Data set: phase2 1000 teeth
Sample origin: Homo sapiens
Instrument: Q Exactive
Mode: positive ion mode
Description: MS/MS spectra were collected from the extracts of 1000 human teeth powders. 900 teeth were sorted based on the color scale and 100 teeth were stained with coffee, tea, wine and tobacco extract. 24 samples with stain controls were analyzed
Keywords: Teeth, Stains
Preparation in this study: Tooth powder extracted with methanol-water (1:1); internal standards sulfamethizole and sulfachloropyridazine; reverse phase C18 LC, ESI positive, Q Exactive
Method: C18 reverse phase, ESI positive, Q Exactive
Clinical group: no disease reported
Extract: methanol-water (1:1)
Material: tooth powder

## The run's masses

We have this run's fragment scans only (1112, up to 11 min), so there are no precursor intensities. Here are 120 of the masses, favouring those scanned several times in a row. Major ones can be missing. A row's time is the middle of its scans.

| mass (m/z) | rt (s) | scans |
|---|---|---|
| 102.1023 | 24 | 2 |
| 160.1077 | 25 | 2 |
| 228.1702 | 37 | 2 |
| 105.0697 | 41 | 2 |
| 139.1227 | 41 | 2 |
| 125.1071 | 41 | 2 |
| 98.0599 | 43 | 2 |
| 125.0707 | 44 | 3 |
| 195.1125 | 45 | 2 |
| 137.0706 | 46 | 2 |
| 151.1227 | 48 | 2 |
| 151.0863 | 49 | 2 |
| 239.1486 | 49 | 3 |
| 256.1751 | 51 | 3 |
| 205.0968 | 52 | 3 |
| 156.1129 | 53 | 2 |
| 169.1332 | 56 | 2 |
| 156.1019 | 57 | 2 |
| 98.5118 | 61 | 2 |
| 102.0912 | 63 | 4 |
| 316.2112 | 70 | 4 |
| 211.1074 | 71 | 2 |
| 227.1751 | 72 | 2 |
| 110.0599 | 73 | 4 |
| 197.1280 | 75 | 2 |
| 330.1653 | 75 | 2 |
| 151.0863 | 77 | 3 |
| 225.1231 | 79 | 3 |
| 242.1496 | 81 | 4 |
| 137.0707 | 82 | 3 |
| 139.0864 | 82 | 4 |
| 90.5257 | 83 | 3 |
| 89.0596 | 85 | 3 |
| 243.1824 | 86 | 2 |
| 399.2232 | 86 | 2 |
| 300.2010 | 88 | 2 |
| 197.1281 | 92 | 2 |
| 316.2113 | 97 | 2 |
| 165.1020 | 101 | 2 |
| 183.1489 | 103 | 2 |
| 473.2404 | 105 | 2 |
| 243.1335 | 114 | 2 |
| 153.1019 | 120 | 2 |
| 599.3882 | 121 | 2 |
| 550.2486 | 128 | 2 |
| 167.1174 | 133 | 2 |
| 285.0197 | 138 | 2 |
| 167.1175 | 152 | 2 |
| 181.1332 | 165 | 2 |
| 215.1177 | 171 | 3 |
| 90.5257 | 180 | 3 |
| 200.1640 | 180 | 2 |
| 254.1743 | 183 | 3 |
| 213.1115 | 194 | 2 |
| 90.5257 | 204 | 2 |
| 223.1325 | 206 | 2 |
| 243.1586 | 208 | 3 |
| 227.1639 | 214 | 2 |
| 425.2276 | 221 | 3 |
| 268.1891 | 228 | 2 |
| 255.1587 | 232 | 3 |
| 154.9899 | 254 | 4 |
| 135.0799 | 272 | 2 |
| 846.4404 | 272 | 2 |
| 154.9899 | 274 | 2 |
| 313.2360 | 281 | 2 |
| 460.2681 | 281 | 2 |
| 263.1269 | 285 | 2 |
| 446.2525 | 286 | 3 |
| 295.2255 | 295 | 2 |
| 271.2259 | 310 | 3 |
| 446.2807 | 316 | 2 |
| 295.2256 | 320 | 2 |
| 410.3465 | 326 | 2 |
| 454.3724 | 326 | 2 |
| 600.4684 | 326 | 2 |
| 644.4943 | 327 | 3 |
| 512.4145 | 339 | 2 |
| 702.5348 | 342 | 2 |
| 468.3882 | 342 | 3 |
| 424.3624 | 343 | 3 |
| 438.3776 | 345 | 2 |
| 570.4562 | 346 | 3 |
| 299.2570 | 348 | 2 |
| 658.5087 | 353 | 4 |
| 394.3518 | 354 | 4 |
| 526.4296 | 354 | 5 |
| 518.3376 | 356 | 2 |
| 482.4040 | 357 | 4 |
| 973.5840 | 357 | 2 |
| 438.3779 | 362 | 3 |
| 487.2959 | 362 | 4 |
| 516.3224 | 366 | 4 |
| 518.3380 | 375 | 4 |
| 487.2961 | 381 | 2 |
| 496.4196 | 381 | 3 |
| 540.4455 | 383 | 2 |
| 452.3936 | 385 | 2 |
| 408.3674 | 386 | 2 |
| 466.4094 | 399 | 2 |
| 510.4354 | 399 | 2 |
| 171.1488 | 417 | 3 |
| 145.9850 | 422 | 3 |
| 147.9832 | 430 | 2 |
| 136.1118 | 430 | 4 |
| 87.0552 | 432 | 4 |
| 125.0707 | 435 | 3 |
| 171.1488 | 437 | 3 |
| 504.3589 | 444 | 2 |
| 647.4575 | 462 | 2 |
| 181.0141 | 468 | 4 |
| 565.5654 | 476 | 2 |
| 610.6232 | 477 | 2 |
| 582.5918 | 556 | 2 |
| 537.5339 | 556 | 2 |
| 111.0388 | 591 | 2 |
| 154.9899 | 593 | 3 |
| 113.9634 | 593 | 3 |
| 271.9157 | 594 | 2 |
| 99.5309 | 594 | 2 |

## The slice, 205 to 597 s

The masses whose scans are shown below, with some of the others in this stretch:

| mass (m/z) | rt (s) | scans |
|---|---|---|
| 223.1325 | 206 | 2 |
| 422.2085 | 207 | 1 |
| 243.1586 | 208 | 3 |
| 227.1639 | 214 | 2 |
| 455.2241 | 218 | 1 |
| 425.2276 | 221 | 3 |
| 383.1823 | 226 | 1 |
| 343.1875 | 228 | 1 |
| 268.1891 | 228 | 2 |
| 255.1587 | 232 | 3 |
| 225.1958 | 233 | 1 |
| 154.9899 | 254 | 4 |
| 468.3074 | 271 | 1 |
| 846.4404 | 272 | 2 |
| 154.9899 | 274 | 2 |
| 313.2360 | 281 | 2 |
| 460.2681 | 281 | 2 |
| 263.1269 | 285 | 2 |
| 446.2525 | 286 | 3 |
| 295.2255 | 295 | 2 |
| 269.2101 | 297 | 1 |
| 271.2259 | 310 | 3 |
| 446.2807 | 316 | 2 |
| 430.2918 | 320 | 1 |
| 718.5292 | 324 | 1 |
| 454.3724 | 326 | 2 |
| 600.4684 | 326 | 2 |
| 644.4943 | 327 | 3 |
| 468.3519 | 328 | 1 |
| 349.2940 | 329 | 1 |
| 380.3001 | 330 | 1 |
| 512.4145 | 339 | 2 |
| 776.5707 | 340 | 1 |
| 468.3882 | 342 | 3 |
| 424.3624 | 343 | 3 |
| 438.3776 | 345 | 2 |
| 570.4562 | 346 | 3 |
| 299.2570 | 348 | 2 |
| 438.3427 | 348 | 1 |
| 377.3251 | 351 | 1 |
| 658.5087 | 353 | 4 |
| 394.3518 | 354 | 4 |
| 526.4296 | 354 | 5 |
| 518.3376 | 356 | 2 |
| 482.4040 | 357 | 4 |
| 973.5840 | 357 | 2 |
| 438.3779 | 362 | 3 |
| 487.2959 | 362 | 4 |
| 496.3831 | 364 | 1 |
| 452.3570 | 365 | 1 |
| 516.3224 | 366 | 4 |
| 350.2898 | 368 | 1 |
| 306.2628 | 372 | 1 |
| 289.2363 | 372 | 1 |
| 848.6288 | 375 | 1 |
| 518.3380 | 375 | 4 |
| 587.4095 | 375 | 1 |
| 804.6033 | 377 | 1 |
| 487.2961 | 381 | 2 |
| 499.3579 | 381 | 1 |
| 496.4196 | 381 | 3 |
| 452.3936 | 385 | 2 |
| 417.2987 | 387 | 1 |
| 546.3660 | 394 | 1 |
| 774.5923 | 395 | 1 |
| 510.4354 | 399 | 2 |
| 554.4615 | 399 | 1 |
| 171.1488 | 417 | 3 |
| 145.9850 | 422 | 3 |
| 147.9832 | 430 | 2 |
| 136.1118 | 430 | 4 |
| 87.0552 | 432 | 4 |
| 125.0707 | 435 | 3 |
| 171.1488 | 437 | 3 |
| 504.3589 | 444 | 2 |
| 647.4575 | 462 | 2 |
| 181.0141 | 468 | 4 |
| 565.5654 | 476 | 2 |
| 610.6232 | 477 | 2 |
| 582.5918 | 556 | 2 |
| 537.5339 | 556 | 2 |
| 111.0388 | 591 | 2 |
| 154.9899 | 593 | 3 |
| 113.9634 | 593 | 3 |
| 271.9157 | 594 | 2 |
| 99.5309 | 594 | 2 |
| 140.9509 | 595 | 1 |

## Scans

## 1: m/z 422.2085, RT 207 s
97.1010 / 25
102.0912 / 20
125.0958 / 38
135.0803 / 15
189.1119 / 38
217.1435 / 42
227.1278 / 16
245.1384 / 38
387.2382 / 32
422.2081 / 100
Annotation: By mass alone: 135.0803 C9H11O+, 125.0958 C8H13O+, 102.0912 C5H12NO+, 97.1010 C7H13+.

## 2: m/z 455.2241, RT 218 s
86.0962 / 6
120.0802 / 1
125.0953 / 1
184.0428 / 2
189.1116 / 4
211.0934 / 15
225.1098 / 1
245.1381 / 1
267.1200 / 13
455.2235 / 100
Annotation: By mass alone: 120.0802 C8H10N+, 86.0962 C5H12N+.

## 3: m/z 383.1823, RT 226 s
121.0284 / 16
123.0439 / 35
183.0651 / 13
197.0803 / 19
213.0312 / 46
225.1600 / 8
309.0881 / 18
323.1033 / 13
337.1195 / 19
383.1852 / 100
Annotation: By mass alone: 123.0439 C7H7O2+.

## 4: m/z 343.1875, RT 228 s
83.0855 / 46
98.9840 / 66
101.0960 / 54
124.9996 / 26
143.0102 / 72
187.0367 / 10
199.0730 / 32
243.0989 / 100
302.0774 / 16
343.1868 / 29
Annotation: [M+H]+ of C14H31O7P; best candidate, uncertain: bis(2-butoxyethyl) 2-hydroxyethyl phosphate, CCCCOCCOP(=O)(OCCO)OCCOCCCC. Estimated probability 0.63. Class: Organic phosphoric acids and derivatives.
Peak formulas, by exact mass:
83.0855 C6H11+
98.9840 H4O4P+
101.0960 C6H13O+
124.9996 C2H6O4P+
143.0102 C2H8O5P+
187.0367 C4H12O6P+
199.0730 C6H16O5P+
243.0989 C8H20O6P+
343.1868 C14H32O7P+ precursor
Structure candidates for C14H31O7P [M+H]+, most likely first:
bis(2-butoxyethyl) 2-hydroxyethyl phosphate, CCCCOCCOP(=O)(OCCO)OCCOCCCC, p=63%
CCCCOCCOCCOP(=O)(O)OCCOCCCC (in silico), p=5%
not listed, p=32%

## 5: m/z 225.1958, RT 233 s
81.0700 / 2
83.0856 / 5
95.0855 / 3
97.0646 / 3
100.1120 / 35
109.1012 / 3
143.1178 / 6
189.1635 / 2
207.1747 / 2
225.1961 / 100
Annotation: Dicyclohexylurea, O=C(NC1CCCCC1)NC1CCCCC1; C13H24N2O, [M+H]+. No standard was run. Estimated probability 0.92. Class: Organic carbonic acids and derivatives.
Peak formulas, by exact mass:
81.0700 C6H9+
83.0856 C6H11+
95.0855 C7H11+
97.0646 C6H9O+
100.1120 C6H14N+
109.1012 C8H13+
143.1178 C7H15N2O+ (C6H10 lost)
225.1961 C13H25N2O+ precursor
Structure candidates for C13H24N2O [M+H]+, most likely first:
Dicyclohexylurea, O=C(NC1CCCCC1)NC1CCCCC1, p=92%
not listed, p=8%

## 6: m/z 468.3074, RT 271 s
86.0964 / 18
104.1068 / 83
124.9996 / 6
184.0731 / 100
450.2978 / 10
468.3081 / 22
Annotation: Fragments are those of a lysophosphatidylcholine. Mass fits LPC 14:0, C22H46NO7P, as [M+H]+.
Peak formulas, by exact mass:
86.0964 C5H12N+
104.1068 C5H14NO+
124.9996 C2H6O4P+
184.0731 C5H15NO4P+
450.2978 C22H45NO6P+ (H2O lost)
468.3081 C22H47NO7P+ precursor

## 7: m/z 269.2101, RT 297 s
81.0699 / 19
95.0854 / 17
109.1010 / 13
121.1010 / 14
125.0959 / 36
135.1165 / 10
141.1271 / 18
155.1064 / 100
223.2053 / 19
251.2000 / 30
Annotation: Composition C16H29O3+; not identified further. Estimated probability 0.99.
Peak formulas, by exact mass:
81.0699 C6H9+
95.0854 C7H11+
109.1010 C8H13+
121.1010 C9H13+
125.0959 C8H13O+
135.1165 C10H15+
141.1271 C9H17O+
155.1064 C9H15O2+
223.2053 C15H27O+ (CH2O2 lost)
251.2000 C16H27O2+ (H2O lost)

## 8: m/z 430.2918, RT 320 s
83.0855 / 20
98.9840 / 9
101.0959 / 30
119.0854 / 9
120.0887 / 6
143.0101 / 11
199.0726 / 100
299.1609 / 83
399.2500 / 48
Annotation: Best ion formula, uncertain: C19H45NO7P+. Estimated probability 0.61.
Peak formulas, by exact mass:
83.0855 C6H11+
98.9840 H4O4P+
101.0959 C6H13O+
119.0854 C9H11+
143.0101 C2H8O5P+
199.0726 C6H16O5P+
299.1609 C12H28O6P+
399.2500 C18H40O7P+ (CH5N lost)

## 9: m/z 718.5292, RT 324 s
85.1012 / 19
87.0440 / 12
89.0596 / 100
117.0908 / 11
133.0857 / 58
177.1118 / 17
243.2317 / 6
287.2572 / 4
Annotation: Likely formula C35H72O13 ([M+NH4]+, ion C35H76NO13+). Estimated probability 0.97. Class: Organooxygen compounds.
Peak formulas, by exact mass:
85.1012 C6H13+
87.0440 C4H7O2+
89.0596 C4H9O2+
117.0908 C6H13O2+
133.0857 C6H13O3+
177.1118 C8H17O4+
243.2317 C15H31O2+
287.2572 C17H35O3+
Structure candidates for C35H72O13 [M+NH4]+, most likely first:
CCCCCCCCCCCOCCOCCOCCOCCOCCOCCOCCOCCOCCOCCOCCOCCO, p=48%
not listed, p=52%

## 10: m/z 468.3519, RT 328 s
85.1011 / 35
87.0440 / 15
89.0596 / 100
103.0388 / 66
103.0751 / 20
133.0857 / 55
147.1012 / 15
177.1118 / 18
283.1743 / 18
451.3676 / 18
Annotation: [M+NH4]+ of C23H46O8; a weak lead is CCCCCCCCCCCOCCOCCOCCOCCOCCOCC(=O)O or something close to it. Estimated probability 0.55.
Peak formulas, by exact mass:
85.1011 C6H13+
87.0440 C4H7O2+
89.0596 C4H9O2+
103.0388 C4H7O3+
103.0751 C5H11O2+
133.0857 C6H13O3+
147.1012 C7H15O3+
177.1118 C8H17O4+
283.1743 C12H27O7+

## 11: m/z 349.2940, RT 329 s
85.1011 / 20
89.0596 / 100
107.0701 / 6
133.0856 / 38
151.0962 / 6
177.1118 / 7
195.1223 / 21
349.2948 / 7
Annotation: Composition C19H41O5+; not identified further. Estimated probability 1.00. Class: Organooxygen compounds.
Peak formulas, by exact mass:
85.1011 C6H13+
107.0701 C4H11O3+
151.0962 C6H15O4+
195.1223 C8H19O5+
349.2948 C19H41O5+ precursor

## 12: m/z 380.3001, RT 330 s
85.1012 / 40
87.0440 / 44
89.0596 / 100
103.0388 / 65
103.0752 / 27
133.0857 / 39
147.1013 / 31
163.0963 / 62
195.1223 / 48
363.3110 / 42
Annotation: Likely formula C19H38O6 ([M+NH4]+, ion C19H42NO6+). Estimated probability 0.97. Class: Carboxylic acids and derivatives.
Peak formulas, by exact mass:
85.1012 C6H13+
87.0440 C4H7O2+
89.0596 C4H9O2+
103.0388 C4H7O3+
103.0752 C5H11O2+
133.0857 C6H13O3+
147.1013 C7H15O3+
163.0963 C7H15O4+
195.1223 C8H19O5+
Structure candidates for C19H38O6 [M+NH4]+, most likely first:
2-[2-[2-(2-undecoxyethoxy)ethoxy]ethoxy]acetic acid, CCCCCCCCCCCOCCOCCOCCOCC(=O)O, p=11%
not listed, p=89%

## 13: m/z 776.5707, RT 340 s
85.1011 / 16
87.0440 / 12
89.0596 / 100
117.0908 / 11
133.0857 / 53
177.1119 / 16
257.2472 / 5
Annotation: Likely formula C38H78O14 ([M+NH4]+, ion C38H82NO14+). Estimated probability 0.91. Class: Organooxygen compounds.
Peak formulas, by exact mass:
85.1011 C6H13+
87.0440 C4H7O2+
89.0596 C4H9O2+
117.0908 C6H13O2+
133.0857 C6H13O3+
177.1119 C8H17O4+
257.2472 C16H33O2+

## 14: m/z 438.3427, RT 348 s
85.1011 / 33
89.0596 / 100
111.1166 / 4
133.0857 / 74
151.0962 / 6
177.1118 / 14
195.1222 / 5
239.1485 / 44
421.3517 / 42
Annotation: Likely formula C22H44O7 ([M+NH4]+, ion C22H48NO7+). Estimated probability 0.91.
Peak formulas, by exact mass:
85.1011 C6H13+
89.0596 C4H9O2+
111.1166 C8H15+
133.0857 C6H13O3+
151.0962 C6H15O4+
177.1118 C8H17O4+
195.1222 C8H19O5+
239.1485 C10H23O6+

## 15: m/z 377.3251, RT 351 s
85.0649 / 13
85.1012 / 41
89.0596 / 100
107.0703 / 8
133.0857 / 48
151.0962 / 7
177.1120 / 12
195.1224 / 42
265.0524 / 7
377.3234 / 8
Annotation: Likely formula C21H44O5 ([M+H]+, ion C21H45O5+). Estimated probability 0.96. Class: Organooxygen compounds.
Peak formulas, by exact mass:
85.0649 C5H9O+
85.1012 C6H13+
107.0703 C4H11O3+
151.0962 C6H15O4+
195.1224 C8H19O5+
377.3234 C21H45O5+ precursor
Structure candidates for C21H44O5 [M+H]+, most likely first:
2-[2-[2-(2-tridecoxyethoxy)ethoxy]ethoxy]ethanol, CCCCCCCCCCCCCOCCOCCOCCOCCO, p=43%
2-[2-[2-[2-(11-methyldodecoxy)ethoxy]ethoxy]ethoxy]ethanol, CC(C)CCCCCCCCCCOCCOCCOCCOCCO, p=5%
not listed, p=52%

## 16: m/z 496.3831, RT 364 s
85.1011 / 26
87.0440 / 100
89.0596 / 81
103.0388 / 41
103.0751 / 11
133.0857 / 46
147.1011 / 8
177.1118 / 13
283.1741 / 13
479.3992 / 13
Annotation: Likely formula C25H50O8 ([M+NH4]+, ion C25H54NO8+). Estimated probability 0.93. Class: Carboxylic acids and derivatives.
Peak formulas, by exact mass:
85.1011 C6H13+
87.0440 C4H7O2+
89.0596 C4H9O2+
103.0388 C4H7O3+
103.0751 C5H11O2+
133.0857 C6H13O3+
147.1011 C7H15O3+
177.1118 C8H17O4+
283.1741 C12H27O7+
Structure candidates for C25H50O8 [M+NH4]+, most likely first:
CCCCCCCCCCCCCOCCOCCOCCOCCOCCOCC(=O)O, p=7%
CCCCCCCCCCCCCOC(=O)COCCOCCOCCOCCOCCO (in silico), p=3%
not listed, p=90%

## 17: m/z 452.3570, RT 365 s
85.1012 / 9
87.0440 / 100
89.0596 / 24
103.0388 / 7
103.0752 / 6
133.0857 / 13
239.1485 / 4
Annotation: Likely formula C23H46O7 ([M+NH4]+, ion C23H50NO7+). Estimated probability 0.97.
Peak formulas, by exact mass:
85.1012 C6H13+
87.0440 C4H7O2+
89.0596 C4H9O2+
103.0388 C4H7O3+
103.0752 C5H11O2+
133.0857 C6H13O3+
239.1485 C10H23O6+
Structure candidates for C23H46O7 [M+NH4]+, most likely first:
CCCCCCCCCCCOCCOCCOCCOCCOCCC(=O)OC (in silico), p=16%
not listed, p=84%

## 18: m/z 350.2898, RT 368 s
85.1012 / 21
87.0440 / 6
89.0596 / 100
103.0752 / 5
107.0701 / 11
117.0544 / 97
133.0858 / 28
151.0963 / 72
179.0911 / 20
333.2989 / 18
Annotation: Likely formula C18H36O5 ([M+NH4]+, ion C18H40NO5+). Estimated probability 0.97. Class: Carboxylic acids and derivatives.
Peak formulas, by exact mass:
85.1012 C6H13+
87.0440 C4H7O2+
103.0752 C5H11O2+
107.0701 C4H11O3+
117.0544 C5H9O3+
151.0963 C6H15O4+
179.0911 C7H15O5+
Structure candidates for C18H36O5 [M+NH4]+, most likely first:
CCCCCCCCCCCOCCOCCOCC(=O)OC (in silico), p=8%
CCCCCCCCCCCOCCOCCOCCOC=O (in silico), p=4%
not listed, p=88%

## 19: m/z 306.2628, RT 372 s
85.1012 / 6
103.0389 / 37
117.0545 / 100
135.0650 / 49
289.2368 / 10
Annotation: Likely formula C16H32O4 ([M+NH4]+, ion C16H36NO4+). Estimated probability 0.95.
Peak formulas, by exact mass:
85.1012 C6H13+
103.0389 C4H7O3+
117.0545 C5H9O3+
135.0650 C5H11O4+
289.2368 C16H33O4+ (NH3 lost)

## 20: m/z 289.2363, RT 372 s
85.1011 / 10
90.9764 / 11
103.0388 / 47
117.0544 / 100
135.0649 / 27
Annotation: Elutes with scan 19, and the two masses fit one molecule, C16H32O4, as [M+NH4]+ there and [M+H]+ here. That would make the ion C16H33O4+.
Peak formulas, by exact mass:
85.1011 C6H13+
103.0388 C4H7O3+
117.0544 C5H9O3+
135.0649 C5H11O4+

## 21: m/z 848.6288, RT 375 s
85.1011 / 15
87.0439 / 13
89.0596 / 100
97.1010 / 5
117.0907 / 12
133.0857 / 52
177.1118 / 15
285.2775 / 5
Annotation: Likely formula C42H86O15 ([M+NH4]+, ion C42H90NO15+). Estimated probability 0.79. Class: Organooxygen compounds.
Peak formulas, by exact mass:
85.1011 C6H13+
87.0439 C4H7O2+
89.0596 C4H9O2+
97.1010 C7H13+
117.0907 C6H13O2+
133.0857 C6H13O3+
177.1118 C8H17O4+
285.2775 C18H37O2+
Structure candidates for C42H86O15 [M+NH4]+, most likely first:
CCCCCCCCCCCCCCOCCOCCOCCOCCOCCOCCOCCOCCOCCOCCOCCOCCOCCOCCO, p=47%
not listed, p=53%

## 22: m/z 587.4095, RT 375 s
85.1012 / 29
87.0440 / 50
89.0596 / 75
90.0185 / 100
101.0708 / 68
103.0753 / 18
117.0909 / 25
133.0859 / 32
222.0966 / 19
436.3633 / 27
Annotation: By mass alone: 133.0859 C6H13O3+, 117.0909 C6H13O2+, 103.0753 C5H11O2+, 101.0708 C4H9N2O+, 89.0596 C4H9O2+, 87.0440 C4H7O2+, 85.1012 C6H13+.

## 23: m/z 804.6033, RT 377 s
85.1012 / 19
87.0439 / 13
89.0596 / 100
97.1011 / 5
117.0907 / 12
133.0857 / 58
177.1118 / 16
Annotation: Likely formula C40H82O14 ([M+NH4]+, ion C40H86NO14+). Estimated probability 0.93. Class: Organooxygen compounds.
Peak formulas, by exact mass:
85.1012 C6H13+
87.0439 C4H7O2+
89.0596 C4H9O2+
97.1011 C7H13+
117.0907 C6H13O2+
133.0857 C6H13O3+
177.1118 C8H17O4+
Structure candidates for C40H82O14 [M+NH4]+, most likely first:
CCCCCCCCCCCCCCOCCOCCOCCOCCOCCOCCOCCOCCOCCOCCOCCOCCOCCO, p=49%
not listed, p=51%

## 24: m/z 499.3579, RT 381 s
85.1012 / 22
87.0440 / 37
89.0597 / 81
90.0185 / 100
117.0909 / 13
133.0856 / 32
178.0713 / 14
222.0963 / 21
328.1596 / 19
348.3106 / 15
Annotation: By mass alone: 133.0856 C6H13O3+, 117.0909 C6H13O2+, 89.0597 C4H9O2+, 87.0440 C4H7O2+, 85.1012 C6H13+.

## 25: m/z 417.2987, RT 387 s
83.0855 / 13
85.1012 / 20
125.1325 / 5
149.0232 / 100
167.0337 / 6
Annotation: Likely formula C26H40O4 ([M+H]+, ion C26H41O4+). Estimated probability 0.78.
Peak formulas, by exact mass:
83.0855 C6H11+
85.1012 C6H13+
125.1325 C9H17+
149.0232 C8H5O3+
167.0337 C8H7O4+
Structure candidates for C26H40O4 [M+H]+, most likely first:
CCCCCC=CCCOC(=O)c1ccccc1C(=O)OCCCCCCCCC (in silico), p=13%
not listed, p=87%

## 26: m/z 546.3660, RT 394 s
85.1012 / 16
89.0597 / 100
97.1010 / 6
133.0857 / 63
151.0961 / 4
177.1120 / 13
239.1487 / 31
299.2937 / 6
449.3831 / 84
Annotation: Likely formula C25H52O9S ([M+NH4]+, ion C25H56NO9S+). Estimated probability 0.92. Class: Organic sulfuric acids and derivatives.
Peak formulas, by exact mass:
85.1012 C6H13+
89.0597 C4H9O2+
97.1010 C7H13+
133.0857 C6H13O3+
151.0961 C6H15O4+
177.1120 C8H17O4+
239.1487 C10H23O6+
299.2937 C19H39O2+
449.3831 C25H53O6+ (H3NO3S lost)
Structure candidates for C25H52O9S [M+NH4]+, most likely first:
CCCCCCCCCCCCCCCOCCOCCOCCOCCOCCOS(=O)(=O)O, p=47%
not listed, p=53%

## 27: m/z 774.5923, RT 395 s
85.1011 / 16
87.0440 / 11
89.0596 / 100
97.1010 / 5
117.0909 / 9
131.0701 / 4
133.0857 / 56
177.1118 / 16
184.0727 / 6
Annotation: Likely formula C39H80O13 ([M+NH4]+, ion C39H84NO13+). Estimated probability 0.99. Class: Organooxygen compounds.
Peak formulas, by exact mass:
85.1011 C6H13+
87.0440 C4H7O2+
89.0596 C4H9O2+
97.1010 C7H13+
117.0909 C6H13O2+
131.0701 C6H11O3+
133.0857 C6H13O3+
177.1118 C8H17O4+
Structure candidates for C39H80O13 [M+NH4]+, most likely first:
CCCCCCCCCCCCCCCOCCOCCOCCOCCOCCOCCOCCOCCOCCOCCOCCOCCO, p=49%
not listed, p=51%

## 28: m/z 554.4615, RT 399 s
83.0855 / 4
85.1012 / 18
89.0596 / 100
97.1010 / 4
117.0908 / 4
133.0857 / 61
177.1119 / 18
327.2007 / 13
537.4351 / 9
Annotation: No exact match. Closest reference: Polidocanol, CCCCCCCCCCCCOCCOCCOCCOCCOCCOCCOCCOCCOCCO ([M+NH4]+ 600.4681), shifted by -46.0055 (-CH2O2). That gives C29H60O8 ([M+NH4]+). The formula is firmer than the structure.
Peak formulas, by exact mass:
83.0855 C6H11+
85.1012 C6H13+
97.1010 C7H13+
117.0908 C6H13O2+
327.2007 C14H31O8+
537.4351 C29H61O8+ (NH3 lost)

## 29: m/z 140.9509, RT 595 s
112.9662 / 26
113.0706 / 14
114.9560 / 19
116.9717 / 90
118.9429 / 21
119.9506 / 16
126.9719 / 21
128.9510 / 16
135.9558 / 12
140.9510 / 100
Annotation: Likely inorganic or metal-containing ion. Estimated probability 0.80.

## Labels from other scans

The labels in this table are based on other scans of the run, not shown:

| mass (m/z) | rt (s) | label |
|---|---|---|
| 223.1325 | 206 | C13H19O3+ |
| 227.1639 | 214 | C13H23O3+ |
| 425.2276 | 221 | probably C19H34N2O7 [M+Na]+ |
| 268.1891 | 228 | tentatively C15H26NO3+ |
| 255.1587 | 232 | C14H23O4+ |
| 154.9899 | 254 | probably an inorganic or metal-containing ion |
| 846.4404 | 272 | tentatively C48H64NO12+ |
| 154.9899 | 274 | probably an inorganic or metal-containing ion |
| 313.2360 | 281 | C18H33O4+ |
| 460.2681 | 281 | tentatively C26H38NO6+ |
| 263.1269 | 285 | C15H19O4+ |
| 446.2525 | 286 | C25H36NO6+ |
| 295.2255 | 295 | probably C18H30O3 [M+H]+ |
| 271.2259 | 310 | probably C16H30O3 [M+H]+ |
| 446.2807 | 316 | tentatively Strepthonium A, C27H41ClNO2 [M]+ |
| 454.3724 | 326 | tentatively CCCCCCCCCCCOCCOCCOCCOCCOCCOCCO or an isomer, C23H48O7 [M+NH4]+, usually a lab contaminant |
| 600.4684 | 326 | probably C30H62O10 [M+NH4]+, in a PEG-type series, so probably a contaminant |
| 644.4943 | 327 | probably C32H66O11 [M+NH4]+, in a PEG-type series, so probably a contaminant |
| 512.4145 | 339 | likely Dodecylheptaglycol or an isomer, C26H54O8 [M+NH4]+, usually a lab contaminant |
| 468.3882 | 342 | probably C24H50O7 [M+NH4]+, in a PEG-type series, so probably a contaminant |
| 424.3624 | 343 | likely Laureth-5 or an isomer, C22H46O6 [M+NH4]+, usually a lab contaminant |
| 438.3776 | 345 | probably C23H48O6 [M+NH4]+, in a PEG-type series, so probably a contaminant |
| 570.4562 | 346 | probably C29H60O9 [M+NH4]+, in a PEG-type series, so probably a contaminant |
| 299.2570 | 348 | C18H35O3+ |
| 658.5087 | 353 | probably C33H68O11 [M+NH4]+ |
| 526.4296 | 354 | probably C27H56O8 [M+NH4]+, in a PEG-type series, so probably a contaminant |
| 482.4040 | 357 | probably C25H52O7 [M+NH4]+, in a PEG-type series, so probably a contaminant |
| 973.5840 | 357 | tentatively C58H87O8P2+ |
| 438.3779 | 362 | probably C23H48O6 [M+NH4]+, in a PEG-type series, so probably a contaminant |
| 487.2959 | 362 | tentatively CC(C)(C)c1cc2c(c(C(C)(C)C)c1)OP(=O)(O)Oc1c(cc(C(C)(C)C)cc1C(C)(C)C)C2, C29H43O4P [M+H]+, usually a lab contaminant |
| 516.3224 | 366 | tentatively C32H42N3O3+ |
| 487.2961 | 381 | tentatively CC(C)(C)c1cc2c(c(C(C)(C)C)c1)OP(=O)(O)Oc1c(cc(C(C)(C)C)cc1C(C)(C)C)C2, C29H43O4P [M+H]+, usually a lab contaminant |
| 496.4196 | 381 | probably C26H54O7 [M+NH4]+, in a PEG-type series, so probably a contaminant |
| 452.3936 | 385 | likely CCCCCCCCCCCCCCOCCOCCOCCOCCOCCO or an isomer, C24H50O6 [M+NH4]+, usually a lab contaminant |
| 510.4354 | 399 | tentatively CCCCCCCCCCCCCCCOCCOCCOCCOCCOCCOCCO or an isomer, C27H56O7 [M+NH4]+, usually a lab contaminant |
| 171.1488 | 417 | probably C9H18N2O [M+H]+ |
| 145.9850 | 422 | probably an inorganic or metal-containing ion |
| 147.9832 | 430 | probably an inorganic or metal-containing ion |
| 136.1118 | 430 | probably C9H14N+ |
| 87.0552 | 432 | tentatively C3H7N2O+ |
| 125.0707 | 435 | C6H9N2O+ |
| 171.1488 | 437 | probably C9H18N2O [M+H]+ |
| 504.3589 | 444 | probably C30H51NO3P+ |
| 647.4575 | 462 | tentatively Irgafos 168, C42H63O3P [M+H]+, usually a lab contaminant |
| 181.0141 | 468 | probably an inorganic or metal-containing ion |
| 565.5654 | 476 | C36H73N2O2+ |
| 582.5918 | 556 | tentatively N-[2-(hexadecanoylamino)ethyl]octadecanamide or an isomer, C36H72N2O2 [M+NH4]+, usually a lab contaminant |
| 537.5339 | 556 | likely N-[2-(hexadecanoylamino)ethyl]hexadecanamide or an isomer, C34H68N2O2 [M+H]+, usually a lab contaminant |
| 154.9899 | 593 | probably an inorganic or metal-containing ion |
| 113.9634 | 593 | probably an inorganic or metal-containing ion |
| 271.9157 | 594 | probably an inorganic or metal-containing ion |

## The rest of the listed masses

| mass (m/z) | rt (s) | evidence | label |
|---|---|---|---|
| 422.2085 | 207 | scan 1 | unlabelled |
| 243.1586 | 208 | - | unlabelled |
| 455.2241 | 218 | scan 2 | unlabelled |
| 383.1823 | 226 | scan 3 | unlabelled |
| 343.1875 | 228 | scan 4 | tentatively bis(2-butoxyethyl) 2-hydroxyethyl phosphate, C14H31O7P [M+H]+, usually a lab contaminant |
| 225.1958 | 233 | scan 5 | Dicyclohexylurea, C13H24N2O [M+H]+, usually a lab contaminant |
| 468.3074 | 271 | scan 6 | LPC 14:0, C22H46NO7P [M+H]+ |
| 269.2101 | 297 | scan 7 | C16H29O3+ |
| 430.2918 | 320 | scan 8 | tentatively C19H45NO7P+ |
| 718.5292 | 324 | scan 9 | probably C35H72O13 [M+NH4]+, in a PEG-type series, so probably a contaminant |
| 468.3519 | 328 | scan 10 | tentatively CCCCCCCCCCCOCCOCCOCCOCCOCCOCC(=O)O or an isomer, C23H46O8 [M+NH4]+, usually a lab contaminant |
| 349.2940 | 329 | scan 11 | C19H41O5+ |
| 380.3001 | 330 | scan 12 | probably C19H38O6 [M+NH4]+ |
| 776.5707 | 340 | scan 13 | probably C38H78O14 [M+NH4]+, in a PEG-type series, so probably a contaminant |
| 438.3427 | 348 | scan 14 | probably C22H44O7 [M+NH4]+ |
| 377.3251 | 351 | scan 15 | probably C21H44O5 [M+H]+ |
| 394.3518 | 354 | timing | probably [M+NH4]+ of the molecule that gives 377.3251 (C21H44O5) |
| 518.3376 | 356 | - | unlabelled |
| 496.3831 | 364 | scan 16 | probably C25H50O8 [M+NH4]+ |
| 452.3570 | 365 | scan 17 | probably C23H46O7 [M+NH4]+ |
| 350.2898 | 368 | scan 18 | probably C18H36O5 [M+NH4]+ |
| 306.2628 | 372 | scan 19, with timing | probably [M+NH4]+ of the molecule that gives 289.2363 (C16H32O4) |
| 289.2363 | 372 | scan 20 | probably C16H32O4 [M+H]+ |
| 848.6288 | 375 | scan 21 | probably C42H86O15 [M+NH4]+, in a PEG-type series, so probably a contaminant |
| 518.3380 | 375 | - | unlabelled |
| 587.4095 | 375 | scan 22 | unlabelled |
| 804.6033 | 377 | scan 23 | probably C40H82O14 [M+NH4]+, in a PEG-type series, so probably a contaminant |
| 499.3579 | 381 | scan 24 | unlabelled |
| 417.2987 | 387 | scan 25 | probably C26H40O4 [M+H]+ |
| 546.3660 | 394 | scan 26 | probably C25H52O9S [M+NH4]+ |
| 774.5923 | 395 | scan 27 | probably C39H80O13 [M+NH4]+, in a PEG-type series, so probably a contaminant |
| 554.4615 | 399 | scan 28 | probably C29H60O8 [M+NH4]+, in a PEG-type series, so probably a contaminant |
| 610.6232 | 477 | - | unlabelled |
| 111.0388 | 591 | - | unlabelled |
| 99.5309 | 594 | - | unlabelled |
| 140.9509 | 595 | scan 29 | probably an inorganic or metal-containing ion |

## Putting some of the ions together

- At 351 s, 2 masses probably come from one molecule, C21H44O5: 377.3251 [M+H]+ and 394.3518 [M+NH4]+.
- At 372 s, 2 masses probably come from one molecule, C16H32O4: 289.2363 [M+H]+ and 306.2628 [M+NH4]+.